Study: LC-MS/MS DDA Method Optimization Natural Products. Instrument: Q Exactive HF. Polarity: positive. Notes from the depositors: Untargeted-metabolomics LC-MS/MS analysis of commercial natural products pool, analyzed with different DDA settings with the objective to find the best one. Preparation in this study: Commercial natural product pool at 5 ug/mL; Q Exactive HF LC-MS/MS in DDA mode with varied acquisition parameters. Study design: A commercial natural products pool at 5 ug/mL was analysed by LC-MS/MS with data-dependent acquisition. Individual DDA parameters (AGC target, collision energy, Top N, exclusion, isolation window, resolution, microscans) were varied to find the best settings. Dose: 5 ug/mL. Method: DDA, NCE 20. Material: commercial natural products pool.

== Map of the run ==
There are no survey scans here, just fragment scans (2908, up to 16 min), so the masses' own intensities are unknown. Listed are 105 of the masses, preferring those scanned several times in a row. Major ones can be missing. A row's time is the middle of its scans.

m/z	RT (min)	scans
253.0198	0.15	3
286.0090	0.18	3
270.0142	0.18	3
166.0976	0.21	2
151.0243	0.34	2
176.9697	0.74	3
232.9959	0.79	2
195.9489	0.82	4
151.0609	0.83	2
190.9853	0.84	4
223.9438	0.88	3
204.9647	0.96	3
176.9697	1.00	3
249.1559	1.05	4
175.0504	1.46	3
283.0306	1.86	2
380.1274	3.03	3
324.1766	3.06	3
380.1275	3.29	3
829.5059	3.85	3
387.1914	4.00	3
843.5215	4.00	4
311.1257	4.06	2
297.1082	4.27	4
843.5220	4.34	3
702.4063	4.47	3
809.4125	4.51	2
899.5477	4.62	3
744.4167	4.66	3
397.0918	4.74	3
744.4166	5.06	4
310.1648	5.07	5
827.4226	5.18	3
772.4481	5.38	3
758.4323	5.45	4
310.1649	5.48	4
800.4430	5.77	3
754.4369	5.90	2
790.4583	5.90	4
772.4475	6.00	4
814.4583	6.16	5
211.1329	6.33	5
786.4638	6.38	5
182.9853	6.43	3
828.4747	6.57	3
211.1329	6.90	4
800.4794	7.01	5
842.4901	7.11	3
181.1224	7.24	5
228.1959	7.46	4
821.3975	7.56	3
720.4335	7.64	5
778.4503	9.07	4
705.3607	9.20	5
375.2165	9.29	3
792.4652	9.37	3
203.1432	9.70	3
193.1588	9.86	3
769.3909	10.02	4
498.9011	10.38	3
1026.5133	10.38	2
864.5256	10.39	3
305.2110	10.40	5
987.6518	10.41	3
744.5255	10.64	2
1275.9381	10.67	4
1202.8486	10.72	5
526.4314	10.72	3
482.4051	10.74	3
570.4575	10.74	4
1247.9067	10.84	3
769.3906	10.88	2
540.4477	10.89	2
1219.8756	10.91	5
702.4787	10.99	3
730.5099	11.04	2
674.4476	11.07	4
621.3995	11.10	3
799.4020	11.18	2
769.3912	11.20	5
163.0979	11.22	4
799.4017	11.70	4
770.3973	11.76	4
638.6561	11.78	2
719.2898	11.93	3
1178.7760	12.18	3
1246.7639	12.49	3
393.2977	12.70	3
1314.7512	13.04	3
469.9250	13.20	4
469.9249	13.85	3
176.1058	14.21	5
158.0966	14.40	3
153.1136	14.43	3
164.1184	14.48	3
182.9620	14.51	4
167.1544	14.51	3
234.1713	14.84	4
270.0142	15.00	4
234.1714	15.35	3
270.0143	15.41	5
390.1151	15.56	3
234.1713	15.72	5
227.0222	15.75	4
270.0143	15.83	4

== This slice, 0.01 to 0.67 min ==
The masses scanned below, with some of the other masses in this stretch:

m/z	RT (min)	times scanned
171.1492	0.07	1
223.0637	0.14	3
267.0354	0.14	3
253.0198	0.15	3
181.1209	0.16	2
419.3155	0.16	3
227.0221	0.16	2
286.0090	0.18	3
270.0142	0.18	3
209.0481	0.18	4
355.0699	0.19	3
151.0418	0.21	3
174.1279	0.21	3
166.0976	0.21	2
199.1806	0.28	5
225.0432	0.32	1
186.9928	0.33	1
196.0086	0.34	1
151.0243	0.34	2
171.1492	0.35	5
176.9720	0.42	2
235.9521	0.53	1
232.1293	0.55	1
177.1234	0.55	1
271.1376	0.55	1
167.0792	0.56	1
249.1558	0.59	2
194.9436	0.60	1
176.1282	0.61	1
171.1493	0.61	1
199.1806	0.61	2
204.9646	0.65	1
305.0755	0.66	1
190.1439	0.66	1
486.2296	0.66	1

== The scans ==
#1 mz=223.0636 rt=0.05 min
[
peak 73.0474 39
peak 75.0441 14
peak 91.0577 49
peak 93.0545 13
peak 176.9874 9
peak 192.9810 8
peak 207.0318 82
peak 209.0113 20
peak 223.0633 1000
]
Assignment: Reads as siloxane background ion. Estimated probability 0.95.

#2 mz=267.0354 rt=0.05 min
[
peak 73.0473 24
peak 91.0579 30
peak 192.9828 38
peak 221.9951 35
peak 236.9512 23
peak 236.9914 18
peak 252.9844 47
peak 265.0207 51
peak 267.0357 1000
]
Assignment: Reads as metal adduct ion. A better scan would help confirm this. Estimated probability 0.95.

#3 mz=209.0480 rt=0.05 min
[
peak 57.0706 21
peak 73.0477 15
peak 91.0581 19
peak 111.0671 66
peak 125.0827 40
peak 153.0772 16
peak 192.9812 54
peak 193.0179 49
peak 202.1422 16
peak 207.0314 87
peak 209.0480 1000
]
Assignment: Reads as metal adduct ion. A better scan would help confirm this. Estimated probability 0.95.

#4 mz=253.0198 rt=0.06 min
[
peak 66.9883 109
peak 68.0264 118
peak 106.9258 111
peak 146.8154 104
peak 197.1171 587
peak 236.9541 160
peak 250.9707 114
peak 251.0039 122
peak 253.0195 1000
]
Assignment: Reads as iron adduct ion (FeC7H17O4S+). A better scan would help confirm this. Estimated probability 0.90.

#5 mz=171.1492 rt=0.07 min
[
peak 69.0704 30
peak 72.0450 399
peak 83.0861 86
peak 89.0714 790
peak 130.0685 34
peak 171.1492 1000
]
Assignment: C9H19N2O+; most likely C9H18N2O as [M+H]+. No structure assigned. Estimated probability 0.90.
Ranked candidates for C9H18N2O [M+H]+:
- 3-Cyclohexyl-1,1-dimethylurea, CN(C)C(=O)NC1CCCCC1, p=14%
- other, p=86%
Peak formulas, by exact mass:
- 171.1492: precursor
- 89.0714: C3H9N2O+ (C6H10 lost)
- 83.0861: C6H11+ (C3H8N2O lost)
- 72.0450: C3H6NO+ (C6H13N lost)

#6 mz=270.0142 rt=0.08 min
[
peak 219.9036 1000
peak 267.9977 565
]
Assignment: Reads as magnesium adduct ion (MgC14H7O3Na+). A better scan would help confirm this. Estimated probability 0.94.

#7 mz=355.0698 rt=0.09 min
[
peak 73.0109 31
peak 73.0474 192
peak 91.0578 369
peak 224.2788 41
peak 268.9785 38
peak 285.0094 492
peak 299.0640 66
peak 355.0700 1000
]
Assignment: Reads as siloxane background ion. Estimated probability 0.95.

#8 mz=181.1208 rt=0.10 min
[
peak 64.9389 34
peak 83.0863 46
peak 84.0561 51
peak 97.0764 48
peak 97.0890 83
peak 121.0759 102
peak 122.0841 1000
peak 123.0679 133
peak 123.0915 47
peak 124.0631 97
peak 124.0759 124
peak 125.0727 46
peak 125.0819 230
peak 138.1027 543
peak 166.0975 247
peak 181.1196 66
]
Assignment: Small ions: 166.0975 C8H12N3O+, 138.1027 C7H12N3+, 125.0819 C5H9N4+, 124.0759 C7H10NO+, 121.0759 C7H9N2+, 84.0561 C3H6N3+.

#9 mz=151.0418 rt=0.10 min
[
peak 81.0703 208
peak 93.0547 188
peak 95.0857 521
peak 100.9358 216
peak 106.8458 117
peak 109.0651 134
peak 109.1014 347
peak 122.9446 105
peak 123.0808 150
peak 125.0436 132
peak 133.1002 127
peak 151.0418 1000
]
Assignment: Small ions: 93.0547 C3H9O3+.

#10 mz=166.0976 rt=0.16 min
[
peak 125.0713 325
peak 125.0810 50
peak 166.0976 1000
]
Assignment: The ion is C8H12N3O+. A better scan would help confirm this. Estimated probability 0.95.
Peak formulas, by exact mass:
- 166.0976: precursor
- 125.0713: C6H9N2O+ (C2H3N lost)

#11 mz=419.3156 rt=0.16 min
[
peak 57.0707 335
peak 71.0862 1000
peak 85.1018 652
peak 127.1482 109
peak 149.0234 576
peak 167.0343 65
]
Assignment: C26H43O4+; most likely C26H42O4 as [M+H]+. No structure assigned. Estimated probability 0.97.
Peak formulas, by exact mass:
- 167.0343: C8H7O4+
- 149.0234: C8H5O3+
- 127.1482: C9H19+
- 85.1018: C6H13+
- 71.0862: C5H11+
- 57.0707: C4H9+

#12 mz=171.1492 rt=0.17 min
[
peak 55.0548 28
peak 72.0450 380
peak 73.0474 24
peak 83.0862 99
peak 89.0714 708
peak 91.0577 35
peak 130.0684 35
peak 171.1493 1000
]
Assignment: C9H19N2O+; most likely C9H18N2O as [M+H]+. No structure assigned. Estimated probability 0.90.
Ranked candidates for C9H18N2O [M+H]+:
- 3-Cyclohexyl-1,1-dimethylurea, CN(C)C(=O)NC1CCCCC1, p=14%
- other, p=86%
Peak formulas, by exact mass:
- 171.1493: precursor
- 89.0714: C3H9N2O+ (C6H10 lost)
- 83.0862: C6H11+ (C3H8N2O lost)
- 72.0450: C3H6NO+ (C6H13N lost)

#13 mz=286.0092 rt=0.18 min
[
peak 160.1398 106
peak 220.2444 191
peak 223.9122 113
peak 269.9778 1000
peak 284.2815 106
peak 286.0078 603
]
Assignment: Reads as inorganic or metal-containing ion. A better scan would help confirm this. Estimated probability 0.78.

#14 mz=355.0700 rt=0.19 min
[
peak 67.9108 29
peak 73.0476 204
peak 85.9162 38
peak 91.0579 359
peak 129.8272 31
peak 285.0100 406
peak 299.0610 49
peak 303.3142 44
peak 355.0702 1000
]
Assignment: Reads as siloxane background ion. Estimated probability 0.95.

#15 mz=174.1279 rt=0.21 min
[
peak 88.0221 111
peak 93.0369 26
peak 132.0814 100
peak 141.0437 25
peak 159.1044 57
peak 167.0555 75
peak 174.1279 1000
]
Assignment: The ion is C12H16N+. A better scan would help confirm this.

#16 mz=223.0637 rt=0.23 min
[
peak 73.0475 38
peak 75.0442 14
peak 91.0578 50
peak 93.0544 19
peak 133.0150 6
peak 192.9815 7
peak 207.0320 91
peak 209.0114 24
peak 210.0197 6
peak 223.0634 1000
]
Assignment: Reads as siloxane background ion. Estimated probability 0.95.

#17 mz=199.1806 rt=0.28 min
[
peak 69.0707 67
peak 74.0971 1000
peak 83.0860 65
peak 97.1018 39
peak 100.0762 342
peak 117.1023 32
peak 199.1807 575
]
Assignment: C11H23N2O+; most likely C11H22N2O as [M+H]+. No structure assigned. Estimated probability 0.96.
Ranked candidates for C11H22N2O [M+H]+:
- 3-cyclohexyl-1,1-diethylurea, CCN(CC)C(=O)NC1CCCCC1, p=20%
- other, p=80%
Peak formulas, by exact mass:
- 199.1807: precursor
- 100.0762: C5H10NO+ (C6H13N lost)
- 83.0860: C6H11+ (C5H12N2O lost)
- 74.0971: C4H12N+ (C7H11NO lost)
- 69.0707: C5H9+ (C6H14N2O lost)

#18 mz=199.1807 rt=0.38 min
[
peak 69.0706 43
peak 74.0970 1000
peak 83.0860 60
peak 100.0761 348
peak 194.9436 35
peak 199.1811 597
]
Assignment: C11H23N2O+; most likely C11H22N2O as [M+H]+. No structure assigned. Estimated probability 0.95.
Ranked candidates for C11H22N2O [M+H]+:
- 3-cyclohexyl-1,1-diethylurea, CCN(CC)C(=O)NC1CCCCC1, p=20%
- other, p=80%
Peak formulas, by exact mass:
- 199.1811: precursor
- 100.0761: C5H10NO+ (C6H13N lost)
- 83.0860: C6H11+ (C5H12N2O lost)
- 74.0970: C4H12N+ (C7H11NO lost)
- 69.0706: C5H9+ (C6H14N2O lost)

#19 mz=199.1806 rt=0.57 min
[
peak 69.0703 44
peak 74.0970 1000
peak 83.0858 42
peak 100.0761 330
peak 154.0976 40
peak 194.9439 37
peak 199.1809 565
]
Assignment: C11H23N2O+; most likely C11H22N2O as [M+H]+. No structure assigned. Estimated probability 0.95.
Ranked candidates for C11H22N2O [M+H]+:
- 3-cyclohexyl-1,1-diethylurea, CCN(CC)C(=O)NC1CCCCC1, p=20%
- other, p=80%
Peak formulas, by exact mass:
- 199.1809: precursor
- 100.0761: C5H10NO+ (C6H13N lost)
- 83.0858: C6H11+ (C5H12N2O lost)
- 74.0970: C4H12N+ (C7H11NO lost)
- 69.0703: C5H9+ (C6H14N2O lost)

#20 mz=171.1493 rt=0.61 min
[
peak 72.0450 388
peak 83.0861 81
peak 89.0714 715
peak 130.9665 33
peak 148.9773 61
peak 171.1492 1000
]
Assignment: C9H19N2O+; most likely C9H18N2O as [M+H]+. No structure assigned. Estimated probability 0.90.
Ranked candidates for C9H18N2O [M+H]+:
- 3-Cyclohexyl-1,1-dimethylurea, CN(C)C(=O)NC1CCCCC1, p=14%
- other, p=86%
Peak formulas, by exact mass:
- 171.1492: precursor
- 89.0714: C3H9N2O+ (C6H10 lost)
- 83.0861: C6H11+ (C3H8N2O lost)
- 72.0450: C3H6NO+ (C6H13N lost)

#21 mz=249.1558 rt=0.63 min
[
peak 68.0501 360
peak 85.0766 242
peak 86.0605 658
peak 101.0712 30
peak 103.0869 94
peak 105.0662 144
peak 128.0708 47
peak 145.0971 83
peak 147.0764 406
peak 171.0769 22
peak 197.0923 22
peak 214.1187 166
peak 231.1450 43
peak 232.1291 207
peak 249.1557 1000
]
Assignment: Putatively Negamycin (C9H20N4O4, [M+H]+): CN(CC(=O)O)NC(=O)CC(N)CC(O)CN Isomers are not excluded.
Peak formulas, by exact mass:
- 249.1557: precursor
- 232.1291: C9H18N3O4+ (NH3 lost)
- 214.1187: C9H16N3O3+ (H2O + NH3 lost)
- 171.0769: C7H11N2O3+
- 147.0764: C5H11N2O3+ (*CC(=O)NN(C)CC(=O)O)
- 145.0971: C6H13N2O2+ (*C(=O)CC(N)CC(O)CN)
- 128.0708: C6H10NO2+ (C3H11N3O2 lost)
- 105.0662: C3H9N2O2+ (C6H12N2O2 lost)
- 103.0869: C4H11N2O+ (*C(N)CC(O)CN)
- 101.0712: C4H9N2O+ (C5H12N2O3 lost)
- 86.0605: C4H8NO+ (C5H13N3O3 lost)
- 85.0766: C4H9N2+ (C5H12N2O4 lost)
- 68.0501: C4H6N+ (C5H15N3O4 lost)

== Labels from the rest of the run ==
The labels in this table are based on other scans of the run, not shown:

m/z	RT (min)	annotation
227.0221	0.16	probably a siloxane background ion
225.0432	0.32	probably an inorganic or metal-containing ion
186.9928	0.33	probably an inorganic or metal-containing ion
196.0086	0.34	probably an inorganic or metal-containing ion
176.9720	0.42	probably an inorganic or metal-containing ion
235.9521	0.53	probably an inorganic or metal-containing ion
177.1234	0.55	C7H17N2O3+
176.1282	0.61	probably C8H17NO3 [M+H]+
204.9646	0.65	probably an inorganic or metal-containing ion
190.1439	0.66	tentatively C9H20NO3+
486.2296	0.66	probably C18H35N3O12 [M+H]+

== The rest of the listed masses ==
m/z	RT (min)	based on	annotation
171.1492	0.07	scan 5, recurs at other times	probably C9H18N2O [M+H]+ (perhaps background, or a peak's tail)
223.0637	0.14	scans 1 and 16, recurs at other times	probably a siloxane background ion (perhaps background, or a peak's tail)
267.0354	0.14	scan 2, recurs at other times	probably a metal adduct ion (perhaps background, or a peak's tail)
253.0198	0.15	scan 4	probably an iron adduct ion
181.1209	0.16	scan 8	unknown
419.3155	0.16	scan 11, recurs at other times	probably C26H42O4 [M+H]+ (perhaps background, or a peak's tail)
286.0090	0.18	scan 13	probably an inorganic or metal-containing ion
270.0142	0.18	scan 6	probably a magnesium adduct ion
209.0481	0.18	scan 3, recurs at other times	probably a metal adduct ion (perhaps background, or a peak's tail)
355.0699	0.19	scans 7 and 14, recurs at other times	probably a siloxane background ion (perhaps background, or a peak's tail)
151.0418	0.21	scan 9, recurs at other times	unknown (perhaps background, or a peak's tail)
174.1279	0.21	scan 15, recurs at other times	probably C12H16N+ (perhaps background, or a peak's tail)
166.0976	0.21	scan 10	probably C8H12N3O+
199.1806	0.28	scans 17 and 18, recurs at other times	probably C11H22N2O [M+H]+ (perhaps background, or a peak's tail)
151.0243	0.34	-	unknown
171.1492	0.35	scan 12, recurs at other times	probably C9H18N2O [M+H]+ (perhaps background, or a peak's tail)
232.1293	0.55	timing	probably [M+H-NH3]+ of the molecule that gives 249.1558 (putatively Negamycin)
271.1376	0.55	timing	probably [M+Na]+ of the molecule that gives 249.1558 (putatively Negamycin)
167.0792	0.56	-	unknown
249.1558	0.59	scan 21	putatively Negamycin, C9H20N4O4 [M+H]+
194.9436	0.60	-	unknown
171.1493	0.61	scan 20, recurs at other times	probably C9H18N2O [M+H]+ (perhaps background, or a peak's tail)
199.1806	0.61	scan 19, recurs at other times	probably C11H22N2O [M+H]+ (perhaps background, or a peak's tail)
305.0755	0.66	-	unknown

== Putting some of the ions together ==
- At 0.59 min, 3 masses probably come from one molecule, putatively Negamycin (C9H20N4O4): 249.1558 [M+H]+, 271.1376 [M+Na]+ and 232.1293 [M+H-NH3]+.